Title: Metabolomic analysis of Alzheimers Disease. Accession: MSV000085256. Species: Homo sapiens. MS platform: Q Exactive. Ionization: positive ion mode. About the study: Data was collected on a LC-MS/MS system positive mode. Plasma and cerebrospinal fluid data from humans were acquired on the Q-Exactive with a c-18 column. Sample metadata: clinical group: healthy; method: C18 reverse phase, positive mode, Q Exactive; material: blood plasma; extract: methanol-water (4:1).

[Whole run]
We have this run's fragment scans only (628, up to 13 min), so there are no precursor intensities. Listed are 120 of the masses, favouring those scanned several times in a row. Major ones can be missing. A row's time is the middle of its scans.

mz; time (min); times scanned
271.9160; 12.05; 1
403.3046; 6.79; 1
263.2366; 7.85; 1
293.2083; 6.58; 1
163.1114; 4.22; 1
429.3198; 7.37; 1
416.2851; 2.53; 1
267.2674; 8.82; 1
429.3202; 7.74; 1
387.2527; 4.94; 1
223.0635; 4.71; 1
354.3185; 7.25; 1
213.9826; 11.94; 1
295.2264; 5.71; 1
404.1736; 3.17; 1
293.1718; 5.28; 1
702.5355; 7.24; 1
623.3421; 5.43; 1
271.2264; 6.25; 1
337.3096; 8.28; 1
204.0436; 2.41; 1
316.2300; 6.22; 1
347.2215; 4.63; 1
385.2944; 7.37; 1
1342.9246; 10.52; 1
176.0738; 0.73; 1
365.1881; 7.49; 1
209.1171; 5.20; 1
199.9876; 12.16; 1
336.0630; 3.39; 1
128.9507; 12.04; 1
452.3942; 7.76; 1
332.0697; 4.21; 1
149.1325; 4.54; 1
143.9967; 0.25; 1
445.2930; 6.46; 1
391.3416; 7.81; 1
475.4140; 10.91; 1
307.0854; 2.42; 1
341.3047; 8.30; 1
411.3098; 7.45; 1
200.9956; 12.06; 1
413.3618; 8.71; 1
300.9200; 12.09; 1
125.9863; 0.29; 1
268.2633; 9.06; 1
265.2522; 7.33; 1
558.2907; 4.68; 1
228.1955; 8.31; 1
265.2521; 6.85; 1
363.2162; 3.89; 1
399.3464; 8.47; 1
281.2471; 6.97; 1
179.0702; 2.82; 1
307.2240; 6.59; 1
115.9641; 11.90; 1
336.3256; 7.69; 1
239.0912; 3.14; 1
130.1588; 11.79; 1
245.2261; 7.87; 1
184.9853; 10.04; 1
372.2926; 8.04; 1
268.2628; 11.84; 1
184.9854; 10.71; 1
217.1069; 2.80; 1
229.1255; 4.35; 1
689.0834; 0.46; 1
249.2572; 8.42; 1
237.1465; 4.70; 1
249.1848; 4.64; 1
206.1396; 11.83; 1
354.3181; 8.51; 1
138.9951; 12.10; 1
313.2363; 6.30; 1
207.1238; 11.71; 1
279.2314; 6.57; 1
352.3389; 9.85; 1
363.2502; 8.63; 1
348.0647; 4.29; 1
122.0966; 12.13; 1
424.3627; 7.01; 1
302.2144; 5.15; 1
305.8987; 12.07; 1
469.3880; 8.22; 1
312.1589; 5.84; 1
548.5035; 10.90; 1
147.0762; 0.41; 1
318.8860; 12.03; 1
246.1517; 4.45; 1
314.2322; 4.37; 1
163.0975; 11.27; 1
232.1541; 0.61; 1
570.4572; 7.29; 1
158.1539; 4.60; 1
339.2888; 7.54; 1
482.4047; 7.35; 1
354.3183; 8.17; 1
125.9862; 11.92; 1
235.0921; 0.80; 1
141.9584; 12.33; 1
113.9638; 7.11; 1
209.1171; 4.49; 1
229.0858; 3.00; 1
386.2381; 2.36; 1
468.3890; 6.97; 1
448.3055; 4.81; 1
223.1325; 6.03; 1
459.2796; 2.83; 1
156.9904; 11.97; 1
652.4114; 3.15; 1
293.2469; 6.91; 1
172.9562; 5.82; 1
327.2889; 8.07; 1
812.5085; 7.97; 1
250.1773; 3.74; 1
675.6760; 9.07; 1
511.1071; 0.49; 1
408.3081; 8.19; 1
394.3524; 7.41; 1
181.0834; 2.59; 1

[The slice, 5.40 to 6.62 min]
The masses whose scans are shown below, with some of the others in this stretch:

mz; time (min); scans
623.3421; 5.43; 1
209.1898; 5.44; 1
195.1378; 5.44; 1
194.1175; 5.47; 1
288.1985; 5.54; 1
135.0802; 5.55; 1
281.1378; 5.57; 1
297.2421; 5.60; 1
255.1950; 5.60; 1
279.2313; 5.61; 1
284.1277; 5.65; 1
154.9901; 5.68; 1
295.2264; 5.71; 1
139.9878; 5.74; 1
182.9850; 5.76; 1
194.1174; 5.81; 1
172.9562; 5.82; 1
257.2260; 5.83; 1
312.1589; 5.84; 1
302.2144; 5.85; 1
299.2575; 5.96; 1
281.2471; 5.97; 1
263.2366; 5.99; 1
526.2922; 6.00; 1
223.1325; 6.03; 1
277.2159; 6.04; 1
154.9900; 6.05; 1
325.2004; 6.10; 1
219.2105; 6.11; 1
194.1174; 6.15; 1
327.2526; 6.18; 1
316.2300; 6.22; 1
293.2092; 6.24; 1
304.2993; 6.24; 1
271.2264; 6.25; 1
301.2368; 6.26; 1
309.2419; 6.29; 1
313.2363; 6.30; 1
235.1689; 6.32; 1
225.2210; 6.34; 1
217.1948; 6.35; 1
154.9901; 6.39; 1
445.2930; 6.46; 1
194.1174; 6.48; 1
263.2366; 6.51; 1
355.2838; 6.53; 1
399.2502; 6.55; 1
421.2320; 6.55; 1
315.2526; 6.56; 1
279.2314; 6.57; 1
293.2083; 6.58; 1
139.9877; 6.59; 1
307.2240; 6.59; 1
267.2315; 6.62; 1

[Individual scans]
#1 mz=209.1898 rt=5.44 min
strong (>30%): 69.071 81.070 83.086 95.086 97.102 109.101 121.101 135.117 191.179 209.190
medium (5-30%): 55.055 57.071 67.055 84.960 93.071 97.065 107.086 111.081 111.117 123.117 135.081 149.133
C14H25O+; most likely C14H26O2 as [M+H-H2O]+. No structure assigned. Confidence 0.88.
Fragment ions:
209.190 C14H25O+ precursor
191.179 C14H23+ loss of H2O
149.133 C11H17+ loss of C3H8O
135.117 C10H15+ loss of C4H10O
123.117 C9H15+ loss of C5H10O
121.101 C9H13+ loss of C5H12O
111.117 C8H15+ loss of C6H10O
111.081 C7H11O+ loss of C7H14
109.101 C8H13+
107.086 C8H11+
97.102 C7H13+
97.065 C6H9O+
95.086 C7H11+
93.071 C7H9+
83.086 C6H11+
81.070 C6H9+
69.071 C5H9+
67.055 C5H7+
57.071 C4H9+
55.055 C4H7+

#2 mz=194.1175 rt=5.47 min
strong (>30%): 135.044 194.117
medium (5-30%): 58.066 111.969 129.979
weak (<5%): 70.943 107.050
[M]+ of C11H16NO2; best candidate, uncertain: (4-carboxyphenyl)methyl-trimethylazanium, C[N+](C)(C)Cc1ccc(C(=O)O)cc1. Confidence 0.58.
Fragment ions:
194.117 C11H16NO2+ precursor
135.044 C8H7O2+ loss of C3H9N
107.050 C7H7O+ loss of C4H9NO
58.066 C3H8N+
Chance of each structure for C11H16NO2 [M]+:
58% (4-carboxyphenyl)methyl-trimethylazanium, C[N+](C)(C)Cc1ccc(C(=O)O)cc1
6% (3-carboxyphenyl)methyl-trimethylazanium, C[N+](C)(C)Cc1cccc(C(=O)O)c1
36% none of these

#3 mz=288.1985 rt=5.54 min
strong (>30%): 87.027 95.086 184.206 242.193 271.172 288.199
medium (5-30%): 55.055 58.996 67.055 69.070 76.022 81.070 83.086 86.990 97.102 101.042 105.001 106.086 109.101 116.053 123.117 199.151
[M+H]+ of C15H29NO2S; a weak lead is 2-undecyl-1,3-thiazolidine-4-carboxylic Acid, CCCCCCCCCCCC1NC(C(=O)O)CS1 or something close to it. Confidence 0.58.
Fragment ions:
288.199 C15H30NO2S+ precursor
271.172 C15H27O2S+ loss of NH3
242.193 C14H28NS+ loss of CH2O2
199.151 C12H23S+ loss of C3H7NO2
184.206 C12H26N+
123.117 C9H15+
116.053 C5H10NS+
109.101 C8H13+
106.086 C4H12NO2+
105.001 C3H5O2S+
101.042 C5H9S+
97.102 C7H13+
95.086 C7H11+
87.027 C4H7S+
86.990 C3H3OS+
83.086 C6H11+
81.070 C6H9+
76.022 C2H6NS+
69.070 C5H9+
67.055 C5H7+
58.996 C2H3S+
55.055 C4H7+

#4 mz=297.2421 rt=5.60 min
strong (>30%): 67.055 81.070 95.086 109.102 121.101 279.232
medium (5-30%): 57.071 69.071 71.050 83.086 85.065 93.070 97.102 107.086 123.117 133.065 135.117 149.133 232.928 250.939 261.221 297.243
Ion formula C18H33O3+; adduct and structure open. Confidence 1.00.
Fragment ions:
297.243 C18H33O3+ precursor
149.133 C11H17+
135.117 C10H15+
133.065 C9H9O+
123.117 C9H15+
121.101 C9H13+
109.102 C8H13+
107.086 C8H11+
97.102 C7H13+
95.086 C7H11+
93.070 C7H9+
85.065 C5H9O+
83.086 C6H11+
81.070 C6H9+
71.050 C4H7O+
69.071 C5H9+
67.055 C5H7+
57.071 C4H9+

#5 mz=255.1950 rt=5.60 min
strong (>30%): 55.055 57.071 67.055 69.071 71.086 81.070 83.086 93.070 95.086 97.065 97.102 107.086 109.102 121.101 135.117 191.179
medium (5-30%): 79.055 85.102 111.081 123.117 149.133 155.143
[M+H-H2O]+ of C15H28O4; a weak lead is 14-methoxy-14-oxotetradecanoic acid, COC(=O)CCCCCCCCCCCCC(=O)O or something close to it. Confidence 0.51.
Fragment ions:
155.143 C10H19O+
149.133 C11H17+
135.117 C10H15+
123.117 C9H15+
121.101 C9H13+
111.081 C7H11O+
109.102 C8H13+
107.086 C8H11+
97.102 C7H13+
97.065 C6H9O+
95.086 C7H11+
93.070 C7H9+
85.102 C6H13+
83.086 C6H11+
81.070 C6H9+
79.055 C6H7+
71.086 C5H11+
69.071 C5H9+
67.055 C5H7+
57.071 C4H9+
55.055 C4H7+
Chance of each structure for C15H28O4 [M+H-H2O]+:
37% 14-methoxy-14-oxotetradecanoic acid, COC(=O)CCCCCCCCCCCCC(=O)O
63% none of these

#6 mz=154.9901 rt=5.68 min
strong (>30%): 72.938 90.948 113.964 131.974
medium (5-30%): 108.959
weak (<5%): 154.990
Reads as inorganic or metal-containing ion. Confidence 0.80.

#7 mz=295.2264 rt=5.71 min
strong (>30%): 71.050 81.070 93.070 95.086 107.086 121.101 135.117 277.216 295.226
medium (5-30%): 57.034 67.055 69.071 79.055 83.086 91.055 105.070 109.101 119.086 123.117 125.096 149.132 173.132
Ion formula C18H31O3+; adduct and structure open. Confidence 1.00.
Fragment ions:
295.226 C18H31O3+ precursor
149.132 C11H17+
135.117 C10H15+
125.096 C8H13O+
123.117 C9H15+
121.101 C9H13+
119.086 C9H11+
109.101 C8H13+
107.086 C8H11+
105.070 C8H9+
95.086 C7H11+
93.070 C7H9+
91.055 C7H7+
83.086 C6H11+
81.070 C6H9+
79.055 C6H7+
71.050 C4H7O+
69.071 C5H9+
67.055 C5H7+
57.034 C3H5O+

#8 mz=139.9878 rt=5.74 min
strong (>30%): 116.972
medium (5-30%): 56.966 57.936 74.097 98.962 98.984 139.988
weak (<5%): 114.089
Reads as inorganic or metal-containing ion. Confidence 0.80.

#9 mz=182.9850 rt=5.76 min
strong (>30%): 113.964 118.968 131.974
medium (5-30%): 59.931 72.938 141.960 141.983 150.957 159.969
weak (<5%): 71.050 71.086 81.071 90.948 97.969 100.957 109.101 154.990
Reads as inorganic or metal-containing ion. Confidence 0.80.

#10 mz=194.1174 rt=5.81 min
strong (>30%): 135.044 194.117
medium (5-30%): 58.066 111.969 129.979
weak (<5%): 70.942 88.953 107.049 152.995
[M]+ of C11H16NO2; best candidate, uncertain: (4-carboxyphenyl)methyl-trimethylazanium, C[N+](C)(C)Cc1ccc(C(=O)O)cc1. Confidence 0.57.
Fragment ions:
194.117 C11H16NO2+ precursor
135.044 C8H7O2+ loss of C3H9N
107.049 C7H7O+ loss of C4H9NO
58.066 C3H8N+
Chance of each structure for C11H16NO2 [M]+:
57% (4-carboxyphenyl)methyl-trimethylazanium, C[N+](C)(C)Cc1ccc(C(=O)O)cc1
6% (3-carboxyphenyl)methyl-trimethylazanium, C[N+](C)(C)Cc1cccc(C(=O)O)c1
37% none of these

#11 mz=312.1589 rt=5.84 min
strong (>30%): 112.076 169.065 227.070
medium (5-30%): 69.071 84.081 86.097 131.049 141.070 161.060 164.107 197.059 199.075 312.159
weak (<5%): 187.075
[M+H]+ of C19H21NO3, probably Piperettine, O=C(C=CC=CC=Cc1ccc2c(c1)OCO2)N1CCCCC1. Confidence 0.72. Class: Benzodioxoles.
Fragment ions:
312.159 C19H22NO3+ precursor
227.070 C14H11O3+ from *C(=O)C=CC=CC=Cc1ccc2c(c1)OCO2
199.075 C13H11O2+ from *C=CC=CC=Cc1ccc2c(c1)OCO2
197.059 C13H9O2+
169.065 C12H9O+
164.107 C10H14NO+ from *C=CC=CC(=O)N1CCCCC1
161.060 C10H9O2+
141.070 C11H9+
131.049 C9H7O+
112.076 C6H10NO+ from *C(=O)N1CCCCC1
86.097 C5H12N+ from *N1CCCCC1
84.081 C5H10N+ tetrahydropyridinium (piperidine type)
69.071 C5H9+
Chance of each structure for C19H21NO3 [M+H]+:
72% Piperettine, O=C(C=CC=CC=Cc1ccc2c(c1)OCO2)N1CCCCC1
28% none of these

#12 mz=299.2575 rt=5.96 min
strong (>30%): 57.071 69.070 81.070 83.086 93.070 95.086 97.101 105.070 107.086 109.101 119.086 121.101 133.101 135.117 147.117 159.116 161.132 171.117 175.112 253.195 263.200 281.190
Best ion formula, uncertain: C18H35O3+. Confidence 0.84.
Fragment ions:
161.132 C12H17+
159.116 C12H15+
147.117 C11H15+
135.117 C10H15+
133.101 C10H13+
121.101 C9H13+
119.086 C9H11+
109.101 C8H13+
107.086 C8H11+
105.070 C8H9+
97.101 C7H13+
95.086 C7H11+
93.070 C7H9+
83.086 C6H11+
81.070 C6H9+
69.070 C5H9+
57.071 C4H9+

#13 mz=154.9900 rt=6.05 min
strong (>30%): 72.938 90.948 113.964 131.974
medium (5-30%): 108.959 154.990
Reads as inorganic or metal-containing ion. Confidence 0.80.

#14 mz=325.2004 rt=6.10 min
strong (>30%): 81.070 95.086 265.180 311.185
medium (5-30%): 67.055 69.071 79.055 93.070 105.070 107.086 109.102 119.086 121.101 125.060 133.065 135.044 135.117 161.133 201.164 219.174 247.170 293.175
C18H29O5+; most likely C18H28O5 as [M+H]+. No structure assigned. Confidence 0.82.
Fragment ions:
311.185 C17H27O5+ loss of CH2
293.175 C17H25O4+ loss of CH4O
265.180 C16H25O3+ loss of C2H4O2
247.170 C16H23O2+ loss of C2H6O3
219.174 C15H23O+
201.164 C15H21+
161.133 C12H17+
135.117 C10H15+
135.044 C8H7O2+
133.065 C9H9O+
125.060 C7H9O2+
121.101 C9H13+
119.086 C9H11+
109.102 C8H13+
107.086 C8H11+
105.070 C8H9+
95.086 C7H11+
93.070 C7H9+
81.070 C6H9+
79.055 C6H7+
69.071 C5H9+
67.055 C5H7+
Chance of each structure for C18H28O5 [M+H]+:
10% 3-(2,5-dioxo-4-undecylfuran-3-yl)propanoic acid, CCCCCCCCCCCC1=C(CCC(=O)O)C(=O)OC1=O
10% CCCCCCCCCCCC1=C(CC(=O)OC)C(=O)OC1=O (in silico)
80% none of these

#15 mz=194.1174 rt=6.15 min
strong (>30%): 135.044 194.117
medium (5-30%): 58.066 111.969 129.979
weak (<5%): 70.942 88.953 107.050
[M]+ of C11H16NO2; best candidate, uncertain: (4-carboxyphenyl)methyl-trimethylazanium, C[N+](C)(C)Cc1ccc(C(=O)O)cc1. Confidence 0.58.
Fragment ions:
194.117 C11H16NO2+ precursor
135.044 C8H7O2+ loss of C3H9N
107.050 C7H7O+ loss of C4H9NO
58.066 C3H8N+
Chance of each structure for C11H16NO2 [M]+:
58% (4-carboxyphenyl)methyl-trimethylazanium, C[N+](C)(C)Cc1ccc(C(=O)O)cc1
6% (3-carboxyphenyl)methyl-trimethylazanium, C[N+](C)(C)Cc1cccc(C(=O)O)c1
36% none of these

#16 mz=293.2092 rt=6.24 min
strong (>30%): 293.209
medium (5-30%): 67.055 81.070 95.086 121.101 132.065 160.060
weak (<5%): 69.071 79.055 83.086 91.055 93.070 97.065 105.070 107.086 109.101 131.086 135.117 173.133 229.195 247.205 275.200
Best ion formula, uncertain: C16H30NaO3+. This ion alone may not settle the call. Confidence 0.80.
Fragment ions:
293.209 C16H30NaO3+ precursor
173.133 C13H17+
135.117 C10H15+
131.086 C10H11+
121.101 C9H13+
109.101 C8H13+
107.086 C8H11+
105.070 C8H9+
97.065 C6H9O+
95.086 C7H11+
93.070 C7H9+
91.055 C7H7+
83.086 C6H11+
81.070 C6H9+
79.055 C6H7+
69.071 C5H9+
67.055 C5H7+

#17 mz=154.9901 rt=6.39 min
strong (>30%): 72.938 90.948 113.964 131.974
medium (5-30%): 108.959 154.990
Reads as inorganic or metal-containing ion. Confidence 0.80.

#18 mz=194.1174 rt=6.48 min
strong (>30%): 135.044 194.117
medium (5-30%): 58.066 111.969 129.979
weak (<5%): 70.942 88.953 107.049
[M]+ of C11H16NO2; best candidate, uncertain: (4-carboxyphenyl)methyl-trimethylazanium, C[N+](C)(C)Cc1ccc(C(=O)O)cc1. Confidence 0.57.
Fragment ions:
194.117 C11H16NO2+ precursor
135.044 C8H7O2+ loss of C3H9N
58.066 C3H8N+
Chance of each structure for C11H16NO2 [M]+:
57% (4-carboxyphenyl)methyl-trimethylazanium, C[N+](C)(C)Cc1ccc(C(=O)O)cc1
6% (3-carboxyphenyl)methyl-trimethylazanium, C[N+](C)(C)Cc1cccc(C(=O)O)c1
37% none of these

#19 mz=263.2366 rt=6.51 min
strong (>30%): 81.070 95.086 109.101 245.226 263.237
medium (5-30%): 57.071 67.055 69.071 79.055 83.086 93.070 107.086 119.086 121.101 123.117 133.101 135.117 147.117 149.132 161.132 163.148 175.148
Ion formula C18H31O+; adduct and structure open. Confidence 1.00.
Fragment ions:
263.237 C18H31O+ precursor
245.226 C18H29+ loss of H2O
175.148 C13H19+ loss of C5H12O
163.148 C12H19+
161.132 C12H17+
149.132 C11H17+
147.117 C11H15+
135.117 C10H15+
133.101 C10H13+
123.117 C9H15+
121.101 C9H13+
119.086 C9H11+
109.101 C8H13+
107.086 C8H11+
95.086 C7H11+
93.070 C7H9+
83.086 C6H11+
81.070 C6H9+
79.055 C6H7+
69.071 C5H9+
67.055 C5H7+
57.071 C4H9+

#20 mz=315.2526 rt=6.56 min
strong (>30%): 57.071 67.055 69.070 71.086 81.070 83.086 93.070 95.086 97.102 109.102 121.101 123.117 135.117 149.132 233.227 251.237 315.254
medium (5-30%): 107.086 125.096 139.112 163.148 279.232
[M+H]+ of C18H34O4; a weak lead is Octadecanedioic acid, O=C(O)CCCCCCCCCCCCCCCCC(=O)O or something close to it. Confidence 0.60.
Fragment ions:
315.254 C18H35O4+ precursor
279.232 C18H31O2+ loss of 2 H2O
251.237 C17H31O+ loss of CH2O2 + H2O
233.227 C17H29+
163.148 C12H19+
149.132 C11H17+
139.112 C9H15O+
135.117 C10H15+
125.096 C8H13O+
123.117 C9H15+
121.101 C9H13+
109.102 C8H13+
107.086 C8H11+
97.102 C7H13+
95.086 C7H11+
93.070 C7H9+
83.086 C6H11+
81.070 C6H9+
71.086 C5H11+
69.070 C5H9+
67.055 C5H7+
57.071 C4H9+

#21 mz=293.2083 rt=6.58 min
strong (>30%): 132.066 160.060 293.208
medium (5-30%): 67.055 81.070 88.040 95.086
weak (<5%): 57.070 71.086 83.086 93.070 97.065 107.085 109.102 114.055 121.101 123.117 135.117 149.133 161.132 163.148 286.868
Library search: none. No formula scored well. Fragments with one fitting formula: 132.066 C5H10NO3+, 123.117 C9H15+, 109.102 C8H13+, 95.086 C7H11+, 93.070 C7H9+, 88.040 C3H6NO2+, 81.070 C6H9+, 71.086 C5H11+, 67.055 C5H7+, 57.070 C4H9+.

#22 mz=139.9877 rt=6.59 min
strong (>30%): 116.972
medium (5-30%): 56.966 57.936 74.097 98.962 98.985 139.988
Reads as inorganic or metal-containing ion. Confidence 0.80.

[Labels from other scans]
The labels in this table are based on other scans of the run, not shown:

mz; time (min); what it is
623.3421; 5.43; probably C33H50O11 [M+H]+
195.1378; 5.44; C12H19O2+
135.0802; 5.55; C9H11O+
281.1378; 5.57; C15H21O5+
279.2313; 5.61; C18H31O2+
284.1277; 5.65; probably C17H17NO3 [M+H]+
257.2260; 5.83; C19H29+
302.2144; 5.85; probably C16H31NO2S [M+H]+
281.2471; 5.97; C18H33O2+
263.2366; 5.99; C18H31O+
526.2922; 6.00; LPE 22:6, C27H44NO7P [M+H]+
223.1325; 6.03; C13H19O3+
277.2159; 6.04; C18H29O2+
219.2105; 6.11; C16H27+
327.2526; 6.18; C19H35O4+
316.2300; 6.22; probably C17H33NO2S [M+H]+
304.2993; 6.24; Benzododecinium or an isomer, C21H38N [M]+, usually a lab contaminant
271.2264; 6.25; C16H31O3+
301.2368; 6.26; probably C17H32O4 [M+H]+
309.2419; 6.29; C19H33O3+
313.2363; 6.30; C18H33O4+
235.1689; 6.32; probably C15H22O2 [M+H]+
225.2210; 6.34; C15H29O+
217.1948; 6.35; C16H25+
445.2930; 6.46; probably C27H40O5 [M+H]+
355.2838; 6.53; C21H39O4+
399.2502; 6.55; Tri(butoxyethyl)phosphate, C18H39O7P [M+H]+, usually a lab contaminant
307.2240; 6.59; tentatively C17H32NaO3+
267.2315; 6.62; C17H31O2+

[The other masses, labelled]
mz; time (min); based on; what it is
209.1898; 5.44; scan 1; probably C14H26O2 [M+H-H2O]+
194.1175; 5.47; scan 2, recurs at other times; tentatively (4-carboxyphenyl)methyl-trimethylazanium, C11H16NO2 [M]+, usually a lab contaminant (perhaps background, or a peak's tail)
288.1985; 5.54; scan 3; tentatively 2-undecyl-1,3-thiazolidine-4-carboxylic Acid or an isomer, C15H29NO2S [M+H]+
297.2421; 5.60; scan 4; C18H33O3+
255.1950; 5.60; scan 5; tentatively 14-methoxy-14-oxotetradecanoic acid or an isomer, C15H28O4 [M+H-H2O]+
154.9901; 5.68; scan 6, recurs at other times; probably an inorganic or metal-containing ion (perhaps background, or a peak's tail)
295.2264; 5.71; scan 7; C18H31O3+
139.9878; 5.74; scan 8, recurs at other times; probably an inorganic or metal-containing ion (perhaps background, or a peak's tail)
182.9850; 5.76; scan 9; probably an inorganic or metal-containing ion
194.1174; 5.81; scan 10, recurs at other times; tentatively (4-carboxyphenyl)methyl-trimethylazanium, C11H16NO2 [M]+, usually a lab contaminant (perhaps background, or a peak's tail)
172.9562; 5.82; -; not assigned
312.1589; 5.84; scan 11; likely Piperettine, C19H21NO3 [M+H]+
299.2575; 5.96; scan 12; tentatively C18H35O3+
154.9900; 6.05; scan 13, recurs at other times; probably an inorganic or metal-containing ion (perhaps background, or a peak's tail)
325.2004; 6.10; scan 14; probably C18H28O5 [M+H]+
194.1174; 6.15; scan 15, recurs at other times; tentatively (4-carboxyphenyl)methyl-trimethylazanium, C11H16NO2 [M]+, usually a lab contaminant (perhaps background, or a peak's tail)
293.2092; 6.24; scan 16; tentatively C16H30NaO3+
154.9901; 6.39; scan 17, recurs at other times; probably an inorganic or metal-containing ion (perhaps background, or a peak's tail)
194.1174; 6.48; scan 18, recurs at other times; tentatively (4-carboxyphenyl)methyl-trimethylazanium, C11H16NO2 [M]+, usually a lab contaminant (perhaps background, or a peak's tail)
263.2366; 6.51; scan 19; C18H31O+
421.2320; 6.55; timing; probably [M+Na]+ of the molecule that gives 399.2502 (Tri(butoxyethyl)phosphate), usually a lab contaminant
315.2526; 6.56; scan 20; tentatively Octadecanedioic acid or an isomer, C18H34O4 [M+H]+
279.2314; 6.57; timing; probably [M+H-2H2O]+ of the molecule that gives 315.2526 (tentatively Octadecanedioic acid or an isomer)
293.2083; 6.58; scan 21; not assigned
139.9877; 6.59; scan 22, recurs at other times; probably an inorganic or metal-containing ion (perhaps background, or a peak's tail)

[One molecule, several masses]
- At 6.55 min, 2 masses probably come from one molecule, Tri(butoxyethyl)phosphate (C18H39O7P), usually a lab contaminant: 399.2502 [M+H]+ and 421.2320 [M+Na]+.
- At 6.56 min, 2 masses probably come from one molecule, tentatively Octadecanedioic acid or an isomer (C18H34O4): 315.2526 [M+H]+ and 279.2314 [M+H-2H2O]+.